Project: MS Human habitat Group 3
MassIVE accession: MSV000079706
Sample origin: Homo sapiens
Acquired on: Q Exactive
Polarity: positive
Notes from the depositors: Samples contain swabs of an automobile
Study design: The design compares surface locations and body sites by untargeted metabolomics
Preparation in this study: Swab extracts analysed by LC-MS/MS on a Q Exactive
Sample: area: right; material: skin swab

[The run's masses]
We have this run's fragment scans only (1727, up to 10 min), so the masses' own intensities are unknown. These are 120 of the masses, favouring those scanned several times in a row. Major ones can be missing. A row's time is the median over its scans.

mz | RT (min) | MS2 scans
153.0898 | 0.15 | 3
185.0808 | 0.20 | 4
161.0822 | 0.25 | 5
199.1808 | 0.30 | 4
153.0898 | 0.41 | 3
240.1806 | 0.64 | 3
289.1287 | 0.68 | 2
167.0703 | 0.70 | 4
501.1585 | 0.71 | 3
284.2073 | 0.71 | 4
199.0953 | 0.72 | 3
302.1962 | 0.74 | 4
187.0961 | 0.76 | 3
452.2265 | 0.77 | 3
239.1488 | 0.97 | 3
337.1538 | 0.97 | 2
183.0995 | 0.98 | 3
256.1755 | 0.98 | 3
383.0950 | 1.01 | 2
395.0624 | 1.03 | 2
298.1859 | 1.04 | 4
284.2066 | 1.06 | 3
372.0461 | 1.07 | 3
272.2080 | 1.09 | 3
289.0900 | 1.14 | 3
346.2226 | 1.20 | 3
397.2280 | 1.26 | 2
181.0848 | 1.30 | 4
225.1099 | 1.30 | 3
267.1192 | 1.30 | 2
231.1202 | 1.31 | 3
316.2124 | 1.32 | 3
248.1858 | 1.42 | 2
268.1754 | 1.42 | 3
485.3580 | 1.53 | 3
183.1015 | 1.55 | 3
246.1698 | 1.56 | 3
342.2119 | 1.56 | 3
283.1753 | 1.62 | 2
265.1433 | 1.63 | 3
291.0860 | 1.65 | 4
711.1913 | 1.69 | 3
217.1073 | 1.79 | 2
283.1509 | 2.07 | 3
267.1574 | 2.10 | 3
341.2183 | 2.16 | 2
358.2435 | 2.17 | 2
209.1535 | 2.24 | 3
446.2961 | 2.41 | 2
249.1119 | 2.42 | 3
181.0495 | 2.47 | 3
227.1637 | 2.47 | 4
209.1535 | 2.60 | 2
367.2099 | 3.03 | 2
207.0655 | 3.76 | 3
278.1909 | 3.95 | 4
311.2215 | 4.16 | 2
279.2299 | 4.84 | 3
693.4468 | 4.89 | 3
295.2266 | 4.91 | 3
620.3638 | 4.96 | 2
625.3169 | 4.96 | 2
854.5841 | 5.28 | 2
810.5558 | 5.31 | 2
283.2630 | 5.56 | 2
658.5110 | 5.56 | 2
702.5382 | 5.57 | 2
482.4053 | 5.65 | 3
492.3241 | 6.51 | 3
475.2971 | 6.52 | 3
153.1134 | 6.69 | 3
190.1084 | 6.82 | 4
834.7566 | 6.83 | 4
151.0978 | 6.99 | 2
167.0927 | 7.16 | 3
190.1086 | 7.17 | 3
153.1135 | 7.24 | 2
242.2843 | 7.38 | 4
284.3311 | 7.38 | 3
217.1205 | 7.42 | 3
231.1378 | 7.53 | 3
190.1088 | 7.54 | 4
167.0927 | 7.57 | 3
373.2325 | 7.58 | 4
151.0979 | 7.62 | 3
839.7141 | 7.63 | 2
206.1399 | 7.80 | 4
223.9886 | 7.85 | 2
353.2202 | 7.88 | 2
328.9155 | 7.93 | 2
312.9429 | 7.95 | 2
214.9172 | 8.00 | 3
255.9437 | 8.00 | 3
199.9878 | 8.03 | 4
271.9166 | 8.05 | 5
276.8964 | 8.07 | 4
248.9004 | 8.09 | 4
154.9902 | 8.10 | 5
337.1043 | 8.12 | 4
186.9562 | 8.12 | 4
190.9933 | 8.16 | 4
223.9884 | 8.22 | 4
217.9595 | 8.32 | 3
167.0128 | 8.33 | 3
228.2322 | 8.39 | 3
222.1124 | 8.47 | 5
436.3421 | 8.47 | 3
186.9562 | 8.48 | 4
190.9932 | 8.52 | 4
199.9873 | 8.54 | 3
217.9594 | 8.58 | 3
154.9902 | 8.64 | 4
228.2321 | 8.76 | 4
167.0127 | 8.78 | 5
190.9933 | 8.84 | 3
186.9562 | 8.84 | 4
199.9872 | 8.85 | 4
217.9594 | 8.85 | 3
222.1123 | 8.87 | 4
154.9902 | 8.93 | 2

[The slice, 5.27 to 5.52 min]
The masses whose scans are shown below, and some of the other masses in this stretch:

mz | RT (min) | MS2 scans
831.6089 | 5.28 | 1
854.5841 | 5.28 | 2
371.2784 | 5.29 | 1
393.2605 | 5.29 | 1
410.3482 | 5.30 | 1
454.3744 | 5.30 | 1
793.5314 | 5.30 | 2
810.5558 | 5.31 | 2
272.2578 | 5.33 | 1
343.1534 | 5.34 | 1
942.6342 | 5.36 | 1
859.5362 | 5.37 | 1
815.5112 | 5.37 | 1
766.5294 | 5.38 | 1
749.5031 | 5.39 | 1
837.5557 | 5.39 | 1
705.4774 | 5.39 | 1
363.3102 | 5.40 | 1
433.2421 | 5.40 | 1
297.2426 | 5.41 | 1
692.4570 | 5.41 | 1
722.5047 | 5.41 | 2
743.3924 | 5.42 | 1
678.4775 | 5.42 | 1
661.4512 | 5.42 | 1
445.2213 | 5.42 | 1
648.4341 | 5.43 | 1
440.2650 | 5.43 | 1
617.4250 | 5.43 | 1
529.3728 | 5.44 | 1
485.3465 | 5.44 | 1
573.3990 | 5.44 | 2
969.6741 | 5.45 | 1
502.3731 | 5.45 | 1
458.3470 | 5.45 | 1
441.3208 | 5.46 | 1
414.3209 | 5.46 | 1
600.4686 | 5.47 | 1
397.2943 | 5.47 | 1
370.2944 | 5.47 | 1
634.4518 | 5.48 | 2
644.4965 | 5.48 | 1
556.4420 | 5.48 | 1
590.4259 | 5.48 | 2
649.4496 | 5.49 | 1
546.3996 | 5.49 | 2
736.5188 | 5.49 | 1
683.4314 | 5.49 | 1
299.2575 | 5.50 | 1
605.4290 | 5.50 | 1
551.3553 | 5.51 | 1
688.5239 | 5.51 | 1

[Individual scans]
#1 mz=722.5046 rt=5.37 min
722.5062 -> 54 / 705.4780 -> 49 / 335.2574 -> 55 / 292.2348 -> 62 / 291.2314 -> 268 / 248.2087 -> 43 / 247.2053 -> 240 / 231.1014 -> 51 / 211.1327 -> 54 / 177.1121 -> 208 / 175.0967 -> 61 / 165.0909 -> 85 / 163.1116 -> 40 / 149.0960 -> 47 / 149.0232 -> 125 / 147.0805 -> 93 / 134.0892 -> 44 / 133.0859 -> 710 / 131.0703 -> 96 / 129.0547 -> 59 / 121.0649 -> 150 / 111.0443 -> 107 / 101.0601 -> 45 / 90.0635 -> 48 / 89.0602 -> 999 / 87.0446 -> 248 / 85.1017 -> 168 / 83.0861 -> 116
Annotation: Tentatively CCCCCCCCCc1ccc(OCCOCCOCCOCCOCCOCCOCCOCCOCCOCCOCCO)cc1 or a related isomer (C37H68O12, [M+NH4]+). (p = 0.52).
Possible structures for C37H68O12 [M+NH4]+ (probability):
  0.34 CCCCCCCCCc1ccc(OCCOCCOCCOCCOCCOCCOCCOCCOCCOCCOCCO)cc1
  0.09 CCCCCCC(C)(C)c1ccc(OCCOCCOCCOCCOCCOCCOCCOCCOCCOCCOCCO)cc1
  0.04 CCC(C)CCC(CC)c1ccc(OCCOCCOCCOCCOCCOCCOCCOCCOCCOCCOCCO)cc1
  0.53 other

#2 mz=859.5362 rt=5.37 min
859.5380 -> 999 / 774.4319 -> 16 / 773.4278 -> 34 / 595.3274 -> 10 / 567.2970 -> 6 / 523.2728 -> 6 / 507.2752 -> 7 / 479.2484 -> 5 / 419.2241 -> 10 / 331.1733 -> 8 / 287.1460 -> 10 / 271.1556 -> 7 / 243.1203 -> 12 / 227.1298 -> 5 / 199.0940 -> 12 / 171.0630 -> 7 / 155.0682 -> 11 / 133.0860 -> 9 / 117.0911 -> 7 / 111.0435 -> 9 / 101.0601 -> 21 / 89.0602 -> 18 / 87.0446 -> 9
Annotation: Tentatively CCCCCCCCCc1ccc(OCCOCCOCCOCCOCCOCCOCCOCCOCCOCCOCCOCCOCCOCCO)cc1 or a related isomer (C43H80O15, [M+Na]+). Another ion of the same compound would help confirm this. (p = 0.52)

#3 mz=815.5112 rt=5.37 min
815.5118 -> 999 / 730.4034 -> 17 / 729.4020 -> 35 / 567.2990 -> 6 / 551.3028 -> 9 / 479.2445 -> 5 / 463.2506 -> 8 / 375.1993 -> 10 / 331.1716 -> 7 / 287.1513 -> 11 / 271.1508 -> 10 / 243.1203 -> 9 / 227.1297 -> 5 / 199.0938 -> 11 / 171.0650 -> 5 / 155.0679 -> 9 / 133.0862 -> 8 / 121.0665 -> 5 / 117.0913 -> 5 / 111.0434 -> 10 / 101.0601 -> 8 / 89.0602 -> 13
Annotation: Ion formula probably C41H76NaO14+. (p = 0.61).
Possible structures for C41H76O14 [M+Na]+ (probability):
  0.07 CCCCCCC(C)(C)c1ccc(OCCOCCOCCOCCOCCOCCOCCOCCOCCOCCOCCOCCOCCO)cc1
  0.05 COCCOCCOCCOCCOCCOCCOCCOCCOCCOCCOCCOCCOCCOc1ccc(C(C)(C)CC(C)(C)C)cc1 (in silico)
  0.88 other

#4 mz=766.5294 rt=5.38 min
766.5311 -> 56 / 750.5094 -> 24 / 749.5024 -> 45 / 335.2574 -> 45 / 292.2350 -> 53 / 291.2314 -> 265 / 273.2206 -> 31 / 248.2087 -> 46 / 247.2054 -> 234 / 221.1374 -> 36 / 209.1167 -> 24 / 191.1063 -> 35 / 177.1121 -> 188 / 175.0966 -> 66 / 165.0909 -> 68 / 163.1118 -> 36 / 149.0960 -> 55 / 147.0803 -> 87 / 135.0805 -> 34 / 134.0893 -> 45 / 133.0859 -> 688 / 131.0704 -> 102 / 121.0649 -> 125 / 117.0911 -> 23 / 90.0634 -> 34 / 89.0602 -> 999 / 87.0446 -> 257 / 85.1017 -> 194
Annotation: Tentatively CCCCCCCCCc1ccc(OCCOCCOCCOCCOCCOCCOCCOCCOCCOCCOCCOCCO)cc1 or a related isomer (C39H72O13, [M+NH4]+). (p = 0.52).
Possible structures for C39H72O13 [M+NH4]+ (probability):
  0.33 CCCCCCCCCc1ccc(OCCOCCOCCOCCOCCOCCOCCOCCOCCOCCOCCOCCO)cc1
  0.04 CCCCCCC(C)(C)c1ccc(OCCOCCOCCOCCOCCOCCOCCOCCOCCOCCOCCOCCO)cc1
  0.63 other

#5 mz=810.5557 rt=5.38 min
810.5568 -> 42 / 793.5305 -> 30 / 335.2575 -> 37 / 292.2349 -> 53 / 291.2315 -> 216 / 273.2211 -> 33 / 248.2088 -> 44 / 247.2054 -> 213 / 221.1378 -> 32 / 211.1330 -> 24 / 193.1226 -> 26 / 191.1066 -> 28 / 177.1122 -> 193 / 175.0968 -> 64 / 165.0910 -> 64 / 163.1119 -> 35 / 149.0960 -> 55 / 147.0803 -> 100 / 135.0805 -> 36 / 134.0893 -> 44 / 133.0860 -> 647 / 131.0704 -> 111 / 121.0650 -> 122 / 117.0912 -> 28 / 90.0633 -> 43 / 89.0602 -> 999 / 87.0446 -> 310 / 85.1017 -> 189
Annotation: Tentatively CCCCCCCCCc1ccc(OCCOCCOCCOCCOCCOCCOCCOCCOCCOCCOCCOCCOCCO)cc1 or a related isomer (C41H76O14, [M+NH4]+). (p = 0.52).
Possible structures for C41H76O14 [M+NH4]+ (probability):
  0.23 CCCCCCCCCc1ccc(OCCOCCOCCOCCOCCOCCOCCOCCOCCOCCOCCOCCOCCO)cc1
  0.05 CCCCCCC(C)(C)c1ccc(OCCOCCOCCOCCOCCOCCOCCOCCOCCOCCOCCOCCOCCO)cc1
  0.05 CCC(C)CCC(CC)c1ccc(OCCOCCOCCOCCOCCOCCOCCOCCOCCOCCOCCOCCOCCO)cc1
  0.03 CCCCCC(C)(CC)c1ccc(OCCOCCOCCOCCOCCOCCOCCOCCOCCOCCOCCOCCOCCO)cc1
  0.64 other

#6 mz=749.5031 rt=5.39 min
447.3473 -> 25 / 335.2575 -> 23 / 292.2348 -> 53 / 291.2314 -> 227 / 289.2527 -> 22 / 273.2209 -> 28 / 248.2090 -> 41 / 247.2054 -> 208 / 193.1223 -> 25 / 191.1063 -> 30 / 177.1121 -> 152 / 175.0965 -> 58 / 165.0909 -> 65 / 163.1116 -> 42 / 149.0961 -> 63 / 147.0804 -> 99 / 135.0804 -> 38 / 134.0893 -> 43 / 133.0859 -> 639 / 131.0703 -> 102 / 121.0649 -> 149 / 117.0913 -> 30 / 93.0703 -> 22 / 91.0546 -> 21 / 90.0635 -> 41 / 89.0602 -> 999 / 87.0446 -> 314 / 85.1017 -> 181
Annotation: Elutes with scan 4, and together they fit one molecule, C39H72O13, as [M+NH4]+ there and [M+H]+ here. Tentatively CCCCCCCCCc1ccc(OCCOCCOCCOCCOCCOCCOCCOCCOCCOCCOCCOCCO)cc1 or a related isomer (C39H72O13, [M+H]+). (p = 0.52).
Possible structures for C39H72O13 [M+H]+ (probability):
  0.38 CCCCCCCCCc1ccc(OCCOCCOCCOCCOCCOCCOCCOCCOCCOCCOCCOCCO)cc1
  0.62 other

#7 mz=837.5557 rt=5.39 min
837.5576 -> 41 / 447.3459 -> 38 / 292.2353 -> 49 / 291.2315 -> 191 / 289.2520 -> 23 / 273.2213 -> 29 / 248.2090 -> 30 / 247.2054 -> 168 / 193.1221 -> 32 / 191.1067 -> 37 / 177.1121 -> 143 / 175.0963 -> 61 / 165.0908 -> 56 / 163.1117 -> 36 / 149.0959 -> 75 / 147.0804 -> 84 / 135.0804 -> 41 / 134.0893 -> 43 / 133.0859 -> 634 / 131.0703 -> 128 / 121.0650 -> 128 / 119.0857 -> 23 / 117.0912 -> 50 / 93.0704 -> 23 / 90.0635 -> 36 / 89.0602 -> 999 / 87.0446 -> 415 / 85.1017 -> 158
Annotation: Appears at about the same time as scan 2, and the two masses fit one molecule, C43H80O15, as [M+Na]+ there and [M+H]+ here. Tentatively CCCCCCCCCc1ccc(OCCOCCOCCOCCOCCOCCOCCOCCOCCOCCOCCOCCOCCOCCO)cc1 or a related isomer (C43H80O15, [M+H]+). (p = 0.51).
Possible structures for C43H80O15 [M+H]+ (probability):
  0.42 CCCCCCCCCc1ccc(OCCOCCOCCOCCOCCOCCOCCOCCOCCOCCOCCOCCOCCOCCO)cc1
  0.03 CCC(C)CCC(CC)c1ccc(OCCOCCOCCOCCOCCOCCOCCOCCOCCOCCOCCOCCOCCOCCO)cc1
  0.55 other

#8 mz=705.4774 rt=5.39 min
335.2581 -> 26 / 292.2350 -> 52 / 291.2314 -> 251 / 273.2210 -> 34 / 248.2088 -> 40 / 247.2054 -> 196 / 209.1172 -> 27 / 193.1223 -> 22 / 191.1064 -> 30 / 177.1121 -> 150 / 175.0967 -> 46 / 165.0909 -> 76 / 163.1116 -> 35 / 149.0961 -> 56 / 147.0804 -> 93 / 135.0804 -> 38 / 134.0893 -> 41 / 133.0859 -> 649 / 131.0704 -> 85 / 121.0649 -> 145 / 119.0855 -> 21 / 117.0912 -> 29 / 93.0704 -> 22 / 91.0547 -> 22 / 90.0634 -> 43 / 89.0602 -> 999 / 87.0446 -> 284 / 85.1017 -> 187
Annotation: Elutes with scan 1, and together they fit one molecule, C37H68O12, as [M+NH4]+ there and [M+H]+ here. Tentatively CCCCCCCCCc1ccc(OCCOCCOCCOCCOCCOCCOCCOCCOCCOCCOCCO)cc1 or a related isomer (C37H68O12, [M+H]+). (p = 0.52).
Possible structures for C37H68O12 [M+H]+ (probability):
  0.38 CCCCCCCCCc1ccc(OCCOCCOCCOCCOCCOCCOCCOCCOCCOCCOCCO)cc1
  0.04 CCCCCCC(C)(C)c1ccc(OCCOCCOCCOCCOCCOCCOCCOCCOCCOCCOCCO)cc1
  0.03 CCC(C)CCC(CC)c1ccc(OCCOCCOCCOCCOCCOCCOCCOCCOCCOCCOCCO)cc1
  0.55 other

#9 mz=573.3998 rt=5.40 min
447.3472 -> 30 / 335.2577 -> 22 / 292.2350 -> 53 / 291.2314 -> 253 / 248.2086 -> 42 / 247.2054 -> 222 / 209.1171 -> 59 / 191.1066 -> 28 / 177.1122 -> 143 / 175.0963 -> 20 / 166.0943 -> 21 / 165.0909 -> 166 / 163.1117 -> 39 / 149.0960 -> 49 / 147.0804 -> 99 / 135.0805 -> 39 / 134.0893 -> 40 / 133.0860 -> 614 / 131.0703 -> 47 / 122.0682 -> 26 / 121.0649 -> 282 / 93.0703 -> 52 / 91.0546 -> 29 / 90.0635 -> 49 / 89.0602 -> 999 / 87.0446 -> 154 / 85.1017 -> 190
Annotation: Composition C31H57O9+; not identified further. (p = 0.97)

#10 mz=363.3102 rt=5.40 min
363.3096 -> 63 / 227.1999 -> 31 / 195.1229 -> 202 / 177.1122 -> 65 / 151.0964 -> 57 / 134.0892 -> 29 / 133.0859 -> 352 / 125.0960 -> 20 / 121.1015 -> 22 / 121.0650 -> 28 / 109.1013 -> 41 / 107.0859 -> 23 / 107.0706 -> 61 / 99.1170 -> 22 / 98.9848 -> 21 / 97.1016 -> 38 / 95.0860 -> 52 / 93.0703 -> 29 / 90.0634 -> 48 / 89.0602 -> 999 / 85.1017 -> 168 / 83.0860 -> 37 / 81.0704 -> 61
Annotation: Tentatively 3,6,9,12-Tetraoxatetracosan-1-ol, CCCCCCCCCCCCOCCOCCOCCOCCO or a related isomer (C20H42O5, [M+H]+). (p = 0.58).
Possible structures for C20H42O5 [M+H]+ (probability):
  0.30 3,6,9,12-Tetraoxatetracosan-1-ol, CCCCCCCCCCCCOCCOCCOCCOCCO
  0.03 2-[2-[2-[2-(3-methylundecoxy)ethoxy]ethoxy]ethoxy]ethanol, CCCCCCCCC(C)CCOCCOCCOCCOCCO
  0.67 other

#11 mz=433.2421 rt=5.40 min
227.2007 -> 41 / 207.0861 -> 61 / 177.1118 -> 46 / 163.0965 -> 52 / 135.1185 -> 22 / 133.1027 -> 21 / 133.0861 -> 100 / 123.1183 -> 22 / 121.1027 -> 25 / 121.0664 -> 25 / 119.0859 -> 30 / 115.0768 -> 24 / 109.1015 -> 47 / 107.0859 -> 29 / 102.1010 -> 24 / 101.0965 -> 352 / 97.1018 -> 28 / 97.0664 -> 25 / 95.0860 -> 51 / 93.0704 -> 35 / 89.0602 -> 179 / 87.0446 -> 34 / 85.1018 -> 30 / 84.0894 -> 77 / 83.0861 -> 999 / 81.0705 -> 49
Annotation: By mass alone: 101.0965 C6H13O+, 95.0860 C7H11+, 89.0602 C4H9O2+, 83.0861 C6H11+. Commonly read as 89.0602 (polyethylene glycol unit), though other structures fit. Ranked ion formulas (unconfirmed): C21H37O9+, score 0.60. If right, neutral C21H36O9, [M+H]+. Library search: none.

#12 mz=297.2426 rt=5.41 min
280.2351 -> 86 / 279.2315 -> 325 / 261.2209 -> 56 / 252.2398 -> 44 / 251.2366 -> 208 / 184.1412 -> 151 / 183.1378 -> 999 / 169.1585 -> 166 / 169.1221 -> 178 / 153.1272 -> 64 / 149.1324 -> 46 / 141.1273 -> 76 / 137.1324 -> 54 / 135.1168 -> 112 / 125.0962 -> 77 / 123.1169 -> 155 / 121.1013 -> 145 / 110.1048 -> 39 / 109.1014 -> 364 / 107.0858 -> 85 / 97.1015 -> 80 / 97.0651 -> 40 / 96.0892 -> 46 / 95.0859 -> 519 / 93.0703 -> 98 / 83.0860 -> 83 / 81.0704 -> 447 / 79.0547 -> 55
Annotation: Composition C18H33O3+; not identified further. (p = 1.00)

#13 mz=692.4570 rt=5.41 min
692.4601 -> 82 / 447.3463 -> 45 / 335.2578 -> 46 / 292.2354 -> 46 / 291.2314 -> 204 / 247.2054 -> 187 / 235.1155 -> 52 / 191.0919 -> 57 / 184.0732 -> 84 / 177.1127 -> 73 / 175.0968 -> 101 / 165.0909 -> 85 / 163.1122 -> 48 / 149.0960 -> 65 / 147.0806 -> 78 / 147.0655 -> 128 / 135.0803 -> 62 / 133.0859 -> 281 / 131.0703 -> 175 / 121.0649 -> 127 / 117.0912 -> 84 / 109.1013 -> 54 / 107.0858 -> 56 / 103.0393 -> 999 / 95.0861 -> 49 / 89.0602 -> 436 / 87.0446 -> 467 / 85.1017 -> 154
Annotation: Tentatively CCCCCCCCCc1ccc(OCCOCCOCCOCCOCCOCCOCCOCCOCCOCC(=O)O)cc1 or a related isomer (C35H62O12, [M+NH4]+). (p = 0.52).
Possible structures for C35H62O12 [M+NH4]+ (probability):
  0.27 CCCCCCCCCc1ccc(OCCOCCOCCOCCOCCOCCOCCOCCOCCOCC(=O)O)cc1
  0.03 CCC(C)CCC(CC)c1ccc(OCCOCCOCCOCCOCCOCCOCCOCCOCCOCC(=O)O)cc1
  0.70 other

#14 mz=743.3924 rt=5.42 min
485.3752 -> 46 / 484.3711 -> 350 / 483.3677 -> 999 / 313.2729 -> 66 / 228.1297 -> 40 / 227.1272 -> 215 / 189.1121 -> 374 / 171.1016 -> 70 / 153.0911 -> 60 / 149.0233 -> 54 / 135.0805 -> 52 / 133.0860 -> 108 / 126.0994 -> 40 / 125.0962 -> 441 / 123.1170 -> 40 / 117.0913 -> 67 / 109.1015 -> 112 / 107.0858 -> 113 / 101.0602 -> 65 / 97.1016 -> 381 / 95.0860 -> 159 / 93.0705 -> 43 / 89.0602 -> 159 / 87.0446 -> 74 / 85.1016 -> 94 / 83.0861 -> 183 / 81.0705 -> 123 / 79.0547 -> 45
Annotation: Tentatively the lipid PI 25:1;O2 (C34H63O15P, [M+H]+). A better scan would help confirm this. (p = 0.59)

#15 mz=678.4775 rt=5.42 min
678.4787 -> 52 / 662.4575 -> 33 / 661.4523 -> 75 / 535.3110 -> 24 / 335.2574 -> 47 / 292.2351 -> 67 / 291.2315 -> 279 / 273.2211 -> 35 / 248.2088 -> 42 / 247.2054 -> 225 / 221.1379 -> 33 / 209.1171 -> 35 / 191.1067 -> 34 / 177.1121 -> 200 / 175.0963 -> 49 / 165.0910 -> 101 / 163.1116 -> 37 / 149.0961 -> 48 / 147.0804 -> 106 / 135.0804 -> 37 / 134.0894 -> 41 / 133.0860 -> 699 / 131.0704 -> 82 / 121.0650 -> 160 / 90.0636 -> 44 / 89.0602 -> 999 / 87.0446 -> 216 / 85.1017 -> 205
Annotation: Tentatively CCCCCCCCCc1ccc(OCCOCCOCCOCCOCCOCCOCCOCCOCCOCCO)cc1 or a related isomer (C35H64O11, [M+NH4]+). (p = 0.52).
Possible structures for C35H64O11 [M+NH4]+ (probability):
  0.18 CCCCCCCCCc1ccc(OCCOCCOCCOCCOCCOCCOCCOCCOCCOCCO)cc1
  0.14 CCCCCCC(C)(C)c1ccc(OCCOCCOCCOCCOCCOCCOCCOCCOCCOCCO)cc1
  0.06 CC(C)CC(C)CC(C)c1ccc(OCCOCCOCCOCCOCCOCCOCCOCCOCCOCCO)cc1
  0.62 other

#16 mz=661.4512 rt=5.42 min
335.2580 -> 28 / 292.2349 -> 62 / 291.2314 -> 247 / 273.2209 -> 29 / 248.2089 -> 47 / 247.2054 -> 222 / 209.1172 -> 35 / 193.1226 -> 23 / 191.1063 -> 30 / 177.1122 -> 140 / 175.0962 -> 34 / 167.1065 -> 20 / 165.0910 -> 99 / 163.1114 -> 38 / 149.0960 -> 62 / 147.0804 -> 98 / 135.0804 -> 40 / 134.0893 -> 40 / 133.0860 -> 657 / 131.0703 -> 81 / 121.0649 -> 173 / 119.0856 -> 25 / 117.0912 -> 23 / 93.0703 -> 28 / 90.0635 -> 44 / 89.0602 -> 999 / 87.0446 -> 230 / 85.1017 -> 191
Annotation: Comes out with scan 15, and the two masses fit one molecule, C35H64O11, as [M+NH4]+ there and [M+H]+ here. Tentatively CCCCCCCCCc1ccc(OCCOCCOCCOCCOCCOCCOCCOCCOCCOCCO)cc1 or a related isomer (C35H64O11, [M+H]+). (p = 0.52). Likely class: Phenol ethers.
Possible structures for C35H64O11 [M+H]+ (probability):
  0.28 CCCCCCCCCc1ccc(OCCOCCOCCOCCOCCOCCOCCOCCOCCOCCO)cc1
  0.07 CC(C)C(C)CC(C)(C)c1ccc(OCCOCCOCCOCCOCCOCCOCCOCCOCCOCCO)cc1
  0.03 CCCCCCC(C)(C)c1ccc(OCCOCCOCCOCCOCCOCCOCCOCCOCCOCCO)cc1
  0.03 CCC(C)CCC(CC)c1ccc(OCCOCCOCCOCCOCCOCCOCCOCCOCCOCCO)cc1
  0.03 CC(C)CCCCCCc1ccc(OCCOCCOCCOCCOCCOCCOCCOCCOCCOCCO)cc1
  0.56 other

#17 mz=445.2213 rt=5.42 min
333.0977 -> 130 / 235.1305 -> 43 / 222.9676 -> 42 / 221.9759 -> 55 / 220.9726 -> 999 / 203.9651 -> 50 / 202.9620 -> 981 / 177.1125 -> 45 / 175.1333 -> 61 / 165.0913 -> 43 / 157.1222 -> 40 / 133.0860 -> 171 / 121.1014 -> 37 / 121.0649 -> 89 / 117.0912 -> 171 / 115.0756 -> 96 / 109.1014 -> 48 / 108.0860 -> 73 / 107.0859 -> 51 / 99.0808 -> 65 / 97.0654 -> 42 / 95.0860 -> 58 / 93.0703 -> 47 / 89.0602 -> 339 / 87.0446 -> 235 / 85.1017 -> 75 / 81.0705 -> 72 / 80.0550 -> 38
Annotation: [M+Na]+ of C20H38O7S; best candidate, uncertain: Docusate, CCCCC(CC)COC(=O)CC(C(=O)OCC(CC)CCCC)S(=O)(=O)O. (p = 0.70).
Possible structures for C20H38O7S [M+Na]+ (probability):
  0.70 Docusate, CCCCC(CC)COC(=O)CC(C(=O)OCC(CC)CCCC)S(=O)(=O)O
  0.06 1,4-dioctoxy-1,4-dioxobutane-2-sulfonic acid, CCCCCCCCOC(=O)CC(C(=O)OCCCCCCCC)S(=O)(=O)O
  0.24 other

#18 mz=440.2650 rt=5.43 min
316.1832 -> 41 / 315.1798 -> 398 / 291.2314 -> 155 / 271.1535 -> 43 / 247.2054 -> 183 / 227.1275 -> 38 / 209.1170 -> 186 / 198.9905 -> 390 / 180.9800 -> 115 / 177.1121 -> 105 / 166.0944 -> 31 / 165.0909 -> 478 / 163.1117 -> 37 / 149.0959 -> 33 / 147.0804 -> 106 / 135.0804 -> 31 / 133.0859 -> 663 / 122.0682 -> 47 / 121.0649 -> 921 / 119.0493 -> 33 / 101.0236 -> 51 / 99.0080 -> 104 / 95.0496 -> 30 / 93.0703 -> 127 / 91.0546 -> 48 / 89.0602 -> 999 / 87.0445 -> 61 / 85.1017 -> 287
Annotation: Elutes with scan 17, and together they fit one molecule, C20H38O7S, as [M+Na]+ there and [M+NH4]+ here. That would make the ion C20H42NO7S+.

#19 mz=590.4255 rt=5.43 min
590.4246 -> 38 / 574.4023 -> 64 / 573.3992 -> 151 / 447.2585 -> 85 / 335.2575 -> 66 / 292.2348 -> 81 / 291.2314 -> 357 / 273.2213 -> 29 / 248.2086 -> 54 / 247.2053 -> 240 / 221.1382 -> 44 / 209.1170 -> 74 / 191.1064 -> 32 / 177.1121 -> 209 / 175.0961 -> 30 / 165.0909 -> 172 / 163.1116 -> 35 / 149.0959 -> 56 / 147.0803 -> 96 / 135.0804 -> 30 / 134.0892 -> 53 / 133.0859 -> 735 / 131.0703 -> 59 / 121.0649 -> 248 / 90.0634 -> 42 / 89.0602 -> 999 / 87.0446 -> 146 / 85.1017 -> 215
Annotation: Precursor loses NH3 to 573.3992. Tentatively CCCCCCCCCc1ccc(OCCOCCOCCOCCOCCOCCOCCOCCO)cc1 or a related isomer (C31H56O9, [M+NH4]+). (p = 0.52).
Possible structures for C31H56O9 [M+NH4]+ (probability):
  0.30 CCCCCCCCCc1ccc(OCCOCCOCCOCCOCCOCCOCCOCCO)cc1
  0.20 CCCCCCC(C)(C)c1ccc(OCCOCCOCCOCCOCCOCCOCCOCCO)cc1
  0.50 other

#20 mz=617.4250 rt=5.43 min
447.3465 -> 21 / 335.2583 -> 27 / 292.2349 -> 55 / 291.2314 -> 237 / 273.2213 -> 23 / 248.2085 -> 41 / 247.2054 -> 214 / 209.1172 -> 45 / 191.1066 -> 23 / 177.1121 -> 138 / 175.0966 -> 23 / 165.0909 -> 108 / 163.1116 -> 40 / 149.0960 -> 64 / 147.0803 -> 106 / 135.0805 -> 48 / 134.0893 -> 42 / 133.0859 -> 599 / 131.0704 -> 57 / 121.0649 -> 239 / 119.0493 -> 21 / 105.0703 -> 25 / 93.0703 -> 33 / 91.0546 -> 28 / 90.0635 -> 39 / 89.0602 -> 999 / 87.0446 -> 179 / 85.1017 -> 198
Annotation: [M+H]+ of C33H60O10: Nonoxynol-9, CCCCCCCCCc1ccc(OCCOCCOCCOCCOCCOCCOCCOCCOCCO)cc1, or an isomer much like it. (p = 0.91).
Possible structures for C33H60O10 [M+H]+ (probability):
  0.38 Nonoxynol-9, CCCCCCCCCc1ccc(OCCOCCOCCOCCOCCOCCOCCOCCOCCO)cc1
  0.13 CCC(C)CC(C)(CC)c1ccc(OCCOCCOCCOCCOCCOCCOCCOCCOCCO)cc1
  0.09 CCC(C)CCC(CC)c1ccc(OCCOCCOCCOCCOCCOCCOCCOCCOCCO)cc1
  0.06 CCCCCCC(C)(C)c1ccc(OCCOCCOCCOCCOCCOCCOCCOCCOCCO)cc1
  0.34 other

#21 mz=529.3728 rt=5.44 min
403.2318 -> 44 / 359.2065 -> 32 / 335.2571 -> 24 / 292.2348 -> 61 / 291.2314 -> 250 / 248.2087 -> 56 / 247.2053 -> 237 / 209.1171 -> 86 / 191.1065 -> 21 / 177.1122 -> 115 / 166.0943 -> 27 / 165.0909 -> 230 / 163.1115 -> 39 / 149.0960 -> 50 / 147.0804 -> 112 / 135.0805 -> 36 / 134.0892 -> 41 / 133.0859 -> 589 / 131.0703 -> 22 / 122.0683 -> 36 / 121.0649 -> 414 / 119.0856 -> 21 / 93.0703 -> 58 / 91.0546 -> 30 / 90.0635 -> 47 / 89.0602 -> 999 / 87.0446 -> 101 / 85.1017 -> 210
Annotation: Ion C29H53O8+, likely [M+H]+ of C29H52O8; structure open. (p = 0.99).
Possible structures for C29H52O8 [M+H]+ (probability):
  0.22 CCCCCCCCCc1ccc(OCCOCCOCCOCCOCCOCCOCCO)cc1
  0.15 CCCCCCC(C)(C)c1ccc(OCCOCCOCCOCCOCCOCCOCCO)cc1
  0.63 other

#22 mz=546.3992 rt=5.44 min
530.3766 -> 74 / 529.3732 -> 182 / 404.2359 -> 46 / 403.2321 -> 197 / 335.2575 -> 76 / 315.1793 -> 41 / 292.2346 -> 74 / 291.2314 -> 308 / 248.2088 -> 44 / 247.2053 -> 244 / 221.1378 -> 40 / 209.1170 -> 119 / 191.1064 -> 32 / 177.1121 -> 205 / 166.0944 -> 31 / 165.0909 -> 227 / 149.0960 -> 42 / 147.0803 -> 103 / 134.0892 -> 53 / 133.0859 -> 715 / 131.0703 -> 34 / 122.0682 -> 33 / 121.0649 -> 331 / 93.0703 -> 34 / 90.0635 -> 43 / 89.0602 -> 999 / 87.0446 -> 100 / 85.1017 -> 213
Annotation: Appears at about the same time as scan 21, and the two masses fit one molecule, C29H52O8, as [M+H]+ there and [M+NH4]+ here. Precursor loses NH3 to 529.3732. Tentatively CCCCCCCCCc1ccc(OCCOCCOCCOCCOCCOCCOCCO)cc1 or a related isomer (C29H52O8, [M+NH4]+). (p = 0.52). Likely class: Benzene and substituted derivatives.
Possible structures for C29H52O8 [M+NH4]+ (probability):
  0.22 CCCCCCCCCc1ccc(OCCOCCOCCOCCOCCOCCOCCO)cc1
  0.18 CCCCCCC(C)(C)c1ccc(OCCOCCOCCOCCOCCOCCOCCO)cc1
  0.60 other

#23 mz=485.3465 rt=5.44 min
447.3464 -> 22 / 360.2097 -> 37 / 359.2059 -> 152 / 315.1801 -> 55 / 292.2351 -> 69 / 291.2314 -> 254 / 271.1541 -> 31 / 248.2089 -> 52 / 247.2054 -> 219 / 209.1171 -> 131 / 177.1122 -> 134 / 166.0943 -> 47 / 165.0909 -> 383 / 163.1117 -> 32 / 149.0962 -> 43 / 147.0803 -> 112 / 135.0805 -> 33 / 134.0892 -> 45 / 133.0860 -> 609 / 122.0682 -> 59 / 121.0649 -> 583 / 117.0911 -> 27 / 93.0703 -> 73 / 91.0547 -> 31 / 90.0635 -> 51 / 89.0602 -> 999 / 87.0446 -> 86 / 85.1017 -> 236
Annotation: Tentatively CCCCCCCCCc1ccc(OCCOCCOCCOCCOCCOCCO)cc1 or a related isomer (C27H48O7, [M+H]+). (p = 0.51).
Possible structures for C27H48O7 [M+H]+ (probability):
  0.12 CCCCCCCCCc1ccc(OCCOCCOCCOCCOCCOCCO)cc1
  0.12 CCCCCCC(C)(C)c1ccc(OCCOCCOCCOCCOCCOCCO)cc1
  0.76 other

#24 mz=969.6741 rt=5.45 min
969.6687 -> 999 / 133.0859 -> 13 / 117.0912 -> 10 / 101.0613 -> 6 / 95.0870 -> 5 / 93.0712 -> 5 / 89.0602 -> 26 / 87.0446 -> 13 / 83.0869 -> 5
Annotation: Ion C48H98NaO17+, likely [M+Na]+ of C48H98O17; structure open. A better scan would help confirm this. (p = 0.72).
Possible structures for C48H98O17 [M+Na]+ (probability):
  0.34 CCCCCCCCCCCCCCCCOCCOCCOCCOCCOCCOCCOCCOCCOCCOCCOCCOCCOCCOCCOCCOCCO
  0.66 other

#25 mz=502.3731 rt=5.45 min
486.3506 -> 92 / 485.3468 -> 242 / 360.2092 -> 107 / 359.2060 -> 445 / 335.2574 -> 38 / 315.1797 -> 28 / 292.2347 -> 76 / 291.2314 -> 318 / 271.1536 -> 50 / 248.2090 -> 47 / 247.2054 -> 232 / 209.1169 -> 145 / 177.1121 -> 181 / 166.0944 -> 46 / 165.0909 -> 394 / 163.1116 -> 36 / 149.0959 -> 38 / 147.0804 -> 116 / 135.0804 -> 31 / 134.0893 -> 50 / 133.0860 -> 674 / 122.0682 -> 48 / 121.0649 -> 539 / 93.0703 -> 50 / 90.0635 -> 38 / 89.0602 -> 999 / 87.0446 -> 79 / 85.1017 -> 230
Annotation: Comes out with scan 23, and together they fit one molecule, C27H48O7, as [M+H]+ there and [M+NH4]+ here. That would make the ion C27H52NO7+.
Possible structures for C27H48O7 [M+NH4]+ (probability):
  0.21 CCCCCCC(C)(C)c1ccc(OCCOCCOCCOCCOCCOCCO)cc1
  0.14 CCCCCCCCCc1ccc(OCCOCCOCCOCCOCCOCCO)cc1
  0.65 other

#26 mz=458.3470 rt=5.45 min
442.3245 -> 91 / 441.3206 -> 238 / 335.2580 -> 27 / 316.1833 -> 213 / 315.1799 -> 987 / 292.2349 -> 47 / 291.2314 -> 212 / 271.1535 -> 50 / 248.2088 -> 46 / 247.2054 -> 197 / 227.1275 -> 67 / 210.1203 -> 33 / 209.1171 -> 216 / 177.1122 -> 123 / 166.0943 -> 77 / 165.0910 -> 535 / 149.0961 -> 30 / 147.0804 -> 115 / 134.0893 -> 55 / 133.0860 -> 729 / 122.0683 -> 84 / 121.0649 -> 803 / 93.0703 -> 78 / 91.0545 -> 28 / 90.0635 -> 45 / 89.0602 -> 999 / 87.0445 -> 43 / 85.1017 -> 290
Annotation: Precursor loses NH3 to 441.3206. Ion C25H48NO6+, likely [M+NH4]+ of C25H44O6; structure open. (p = 0.99). Likely class: Benzene and substituted derivatives.
Possible structures for C25H44O6 [M+NH4]+ (probability):
  0.28 CCCCCCC(C)(C)c1ccc(OCCOCCOCCOCCOCCO)cc1
  0.14 CCCCCCCCCc1ccc(OCCOCCOCCOCCOCCO)cc1
  0.58 other

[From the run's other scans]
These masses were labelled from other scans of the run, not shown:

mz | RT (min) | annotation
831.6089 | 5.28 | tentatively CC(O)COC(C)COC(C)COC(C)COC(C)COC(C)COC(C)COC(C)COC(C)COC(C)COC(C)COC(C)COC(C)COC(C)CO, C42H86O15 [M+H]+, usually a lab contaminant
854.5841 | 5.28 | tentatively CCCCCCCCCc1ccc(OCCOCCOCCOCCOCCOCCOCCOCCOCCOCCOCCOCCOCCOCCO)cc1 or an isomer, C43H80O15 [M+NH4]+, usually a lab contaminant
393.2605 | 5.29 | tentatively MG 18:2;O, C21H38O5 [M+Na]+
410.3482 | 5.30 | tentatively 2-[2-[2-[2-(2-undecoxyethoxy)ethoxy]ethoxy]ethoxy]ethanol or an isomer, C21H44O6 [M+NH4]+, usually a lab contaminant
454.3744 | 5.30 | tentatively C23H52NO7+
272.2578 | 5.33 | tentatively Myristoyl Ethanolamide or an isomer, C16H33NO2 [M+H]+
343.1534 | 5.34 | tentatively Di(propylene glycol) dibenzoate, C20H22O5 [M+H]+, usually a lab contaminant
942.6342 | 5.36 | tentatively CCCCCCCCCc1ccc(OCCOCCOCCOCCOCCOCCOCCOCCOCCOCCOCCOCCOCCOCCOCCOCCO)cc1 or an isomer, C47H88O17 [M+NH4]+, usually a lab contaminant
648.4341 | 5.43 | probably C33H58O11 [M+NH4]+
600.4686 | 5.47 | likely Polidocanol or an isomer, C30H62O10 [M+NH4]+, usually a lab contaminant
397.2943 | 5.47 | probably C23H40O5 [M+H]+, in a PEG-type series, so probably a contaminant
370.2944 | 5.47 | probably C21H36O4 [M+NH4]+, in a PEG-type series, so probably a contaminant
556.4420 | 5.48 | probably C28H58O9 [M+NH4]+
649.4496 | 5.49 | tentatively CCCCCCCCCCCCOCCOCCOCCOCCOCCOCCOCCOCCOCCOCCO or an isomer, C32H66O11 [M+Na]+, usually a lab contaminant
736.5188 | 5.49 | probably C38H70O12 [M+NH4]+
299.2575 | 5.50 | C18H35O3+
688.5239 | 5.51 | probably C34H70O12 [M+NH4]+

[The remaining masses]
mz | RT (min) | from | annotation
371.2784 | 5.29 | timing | probably [M+H]+ of the molecule that gives 393.2605 (tentatively MG 18:2;O)
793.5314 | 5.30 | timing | probably [M+H]+ of the molecule that gives 810.5558 (C41H76O14), usually a lab contaminant
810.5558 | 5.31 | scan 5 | tentatively CCCCCCCCCc1ccc(OCCOCCOCCOCCOCCOCCOCCOCCOCCOCCOCCOCCOCCO)cc1 or an isomer, C41H76O14 [M+NH4]+, usually a lab contaminant
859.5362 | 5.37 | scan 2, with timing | probably [M+Na]+ of the molecule that gives 837.5557 (C43H80O15), usually a lab contaminant
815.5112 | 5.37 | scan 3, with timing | probably [M+Na]+ of the molecule that gives 810.5558 (C41H76O14), usually a lab contaminant
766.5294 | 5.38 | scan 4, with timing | probably [M+NH4]+ of the molecule that gives 749.5031 (C39H72O13), usually a lab contaminant
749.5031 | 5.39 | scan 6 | tentatively CCCCCCCCCc1ccc(OCCOCCOCCOCCOCCOCCOCCOCCOCCOCCOCCOCCO)cc1 or an isomer, C39H72O13 [M+H]+, usually a lab contaminant
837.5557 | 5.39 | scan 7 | tentatively CCCCCCCCCc1ccc(OCCOCCOCCOCCOCCOCCOCCOCCOCCOCCOCCOCCOCCOCCO)cc1 or an isomer, C43H80O15 [M+H]+, usually a lab contaminant
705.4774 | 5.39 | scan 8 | tentatively CCCCCCCCCc1ccc(OCCOCCOCCOCCOCCOCCOCCOCCOCCOCCOCCO)cc1 or an isomer, C37H68O12 [M+H]+, usually a lab contaminant
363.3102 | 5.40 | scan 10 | tentatively 3,6,9,12-Tetraoxatetracosan-1-ol or an isomer, C20H42O5 [M+H]+, usually a lab contaminant
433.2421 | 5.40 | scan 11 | unlabelled
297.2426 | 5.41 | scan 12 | C18H33O3+
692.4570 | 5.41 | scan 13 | tentatively CCCCCCCCCc1ccc(OCCOCCOCCOCCOCCOCCOCCOCCOCCOCC(=O)O)cc1 or an isomer, C35H62O12 [M+NH4]+, usually a lab contaminant
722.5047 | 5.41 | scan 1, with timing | probably [M+NH4]+ of the molecule that gives 705.4774 (C37H68O12), usually a lab contaminant
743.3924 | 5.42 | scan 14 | tentatively PI 25:1;O2, C34H63O15P [M+H]+
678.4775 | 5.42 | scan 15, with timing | probably [M+NH4]+ of the molecule that gives 661.4512 (C35H64O11), usually a lab contaminant
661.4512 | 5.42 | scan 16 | tentatively CCCCCCCCCc1ccc(OCCOCCOCCOCCOCCOCCOCCOCCOCCOCCO)cc1 or an isomer, C35H64O11 [M+H]+, usually a lab contaminant
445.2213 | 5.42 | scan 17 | tentatively Docusate, C20H38O7S [M+Na]+, usually a lab contaminant
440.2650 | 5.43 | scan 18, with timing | probably [M+NH4]+ of the molecule that gives 445.2213 (tentatively Docusate), usually a lab contaminant
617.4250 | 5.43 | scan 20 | Nonoxynol-9 or an isomer, C33H60O10 [M+H]+, usually a lab contaminant
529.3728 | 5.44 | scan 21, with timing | probably [M+H]+ of the molecule that gives 546.3996 (tentatively CCCCCCCCCc1ccc(OCCOCCOCCOCCOCCOCCOCCO)cc1 or an isomer), usually a lab contaminant
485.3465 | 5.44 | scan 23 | tentatively CCCCCCCCCc1ccc(OCCOCCOCCOCCOCCOCCO)cc1 or an isomer, C27H48O7 [M+H]+, usually a lab contaminant
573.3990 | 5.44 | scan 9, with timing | probably [M+H]+ of the molecule that gives 590.4259 (tentatively CCCCCCCCCc1ccc(OCCOCCOCCOCCOCCOCCOCCOCCO)cc1 or an isomer), usually a lab contaminant
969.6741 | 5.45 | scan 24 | probably C48H98O17 [M+Na]+
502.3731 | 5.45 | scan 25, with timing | probably [M+NH4]+ of the molecule that gives 485.3465 (tentatively CCCCCCCCCc1ccc(OCCOCCOCCOCCOCCOCCO)cc1 or an isomer), usually a lab contaminant
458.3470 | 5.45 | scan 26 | probably C25H44O6 [M+NH4]+, in a PEG-type series, so probably a contaminant
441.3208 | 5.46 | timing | probably [M+H]+ of the molecule that gives 458.3470 (C25H44O6), in a PEG-type series, so probably a contaminant
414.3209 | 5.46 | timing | probably [M+NH4]+ of the molecule that gives 397.2943 (C23H40O5), in a PEG-type series, so probably a contaminant
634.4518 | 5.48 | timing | probably [M+NH4]+ of the molecule that gives 617.4250 (Nonoxynol-9 or an isomer), usually a lab contaminant
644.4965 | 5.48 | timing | probably [M+NH4]+ of the molecule that gives 649.4496 (tentatively CCCCCCCCCCCCOCCOCCOCCOCCOCCOCCOCCOCCOCCOCCO or an isomer), usually a lab contaminant
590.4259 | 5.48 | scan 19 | tentatively CCCCCCCCCc1ccc(OCCOCCOCCOCCOCCOCCOCCOCCO)cc1 or an isomer, C31H56O9 [M+NH4]+, usually a lab contaminant
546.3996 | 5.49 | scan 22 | tentatively CCCCCCCCCc1ccc(OCCOCCOCCOCCOCCOCCOCCO)cc1 or an isomer, C29H52O8 [M+NH4]+, usually a lab contaminant
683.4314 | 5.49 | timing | probably [M+Na]+ of the molecule that gives 661.4512 (C35H64O11), usually a lab contaminant
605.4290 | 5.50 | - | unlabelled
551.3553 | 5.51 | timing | probably [M+Na]+ of the molecule that gives 546.3996 (tentatively CCCCCCCCCc1ccc(OCCOCCOCCOCCOCCOCCOCCO)cc1 or an isomer), usually a lab contaminant

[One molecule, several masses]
- At 5.29 min, 2 masses probably come from one molecule, tentatively MG 18:2;O (C21H38O5): 393.2605 [M+Na]+ and 371.2784 [M+H]+.
- At 5.31 min, 3 masses probably come from one molecule, tentatively CCCCCCCCCc1ccc(OCCOCCOCCOCCOCCOCCOCCOCCOCCOCCOCCOCCOCCO)cc1 or an isomer (C41H76O14), usually a lab contaminant: 810.5558 [M+NH4]+, 793.5314 [M+H]+ and 815.5112 [M+Na]+.
- At 5.39 min, 2 masses probably come from one molecule, tentatively CCCCCCCCCc1ccc(OCCOCCOCCOCCOCCOCCOCCOCCOCCOCCOCCOCCO)cc1 or an isomer (C39H72O13), usually a lab contaminant: 749.5031 [M+H]+ and 766.5294 [M+NH4]+.
- At 5.39 min, 2 masses probably come from one molecule, tentatively CCCCCCCCCc1ccc(OCCOCCOCCOCCOCCOCCOCCOCCOCCOCCOCCOCCOCCOCCO)cc1 or an isomer (C43H80O15), usually a lab contaminant: 837.5557 [M+H]+ and 859.5362 [M+Na]+.
- At 5.39 min, 2 masses probably come from one molecule, tentatively CCCCCCCCCc1ccc(OCCOCCOCCOCCOCCOCCOCCOCCOCCOCCOCCO)cc1 or an isomer (C37H68O12), usually a lab contaminant: 705.4774 [M+H]+ and 722.5047 [M+NH4]+.
- At 5.42 min, 3 masses probably come from one molecule, tentatively CCCCCCCCCc1ccc(OCCOCCOCCOCCOCCOCCOCCOCCOCCOCCO)cc1 or an isomer (C35H64O11), usually a lab contaminant: 661.4512 [M+H]+, 683.4314 [M+Na]+ and 678.4775 [M+NH4]+.
- At 5.42 min, 2 masses probably come from one molecule, tentatively Docusate (C20H38O7S), usually a lab contaminant: 445.2213 [M+Na]+ and 440.2650 [M+NH4]+.
- At 5.43 min, 2 masses probably come from one molecule, Nonoxynol-9 or an isomer (C33H60O10), usually a lab contaminant: 617.4250 [M+H]+ and 634.4518 [M+NH4]+.
- At 5.44 min, 2 masses probably come from one molecule, tentatively CCCCCCCCCc1ccc(OCCOCCOCCOCCOCCOCCO)cc1 or an isomer (C27H48O7), usually a lab contaminant: 485.3465 [M+H]+ and 502.3731 [M+NH4]+.
- At 5.45 min, 2 masses probably come from one molecule, C25H44O6, in a PEG-type series, so probably a contaminant: 458.3470 [M+NH4]+ and 441.3208 [M+H]+.
- At 5.47 min, 2 masses probably come from one molecule, C23H40O5, in a PEG-type series, so probably a contaminant: 397.2943 [M+H]+ and 414.3209 [M+NH4]+.
- At 5.48 min, 2 masses probably come from one molecule, tentatively CCCCCCCCCc1ccc(OCCOCCOCCOCCOCCOCCOCCOCCO)cc1 or an isomer (C31H56O9), usually a lab contaminant: 590.4259 [M+NH4]+ and 573.3990 [M+H]+.
- At 5.49 min, 2 masses probably come from one molecule, tentatively CCCCCCCCCCCCOCCOCCOCCOCCOCCOCCOCCOCCOCCOCCO or an isomer (C32H66O11), usually a lab contaminant: 649.4496 [M+Na]+ and 644.4965 [M+NH4]+.
- At 5.49 min, 3 masses probably come from one molecule, tentatively CCCCCCCCCc1ccc(OCCOCCOCCOCCOCCOCCOCCO)cc1 or an isomer (C29H52O8), usually a lab contaminant: 546.3996 [M+NH4]+, 529.3728 [M+H]+ and 551.3553 [M+Na]+.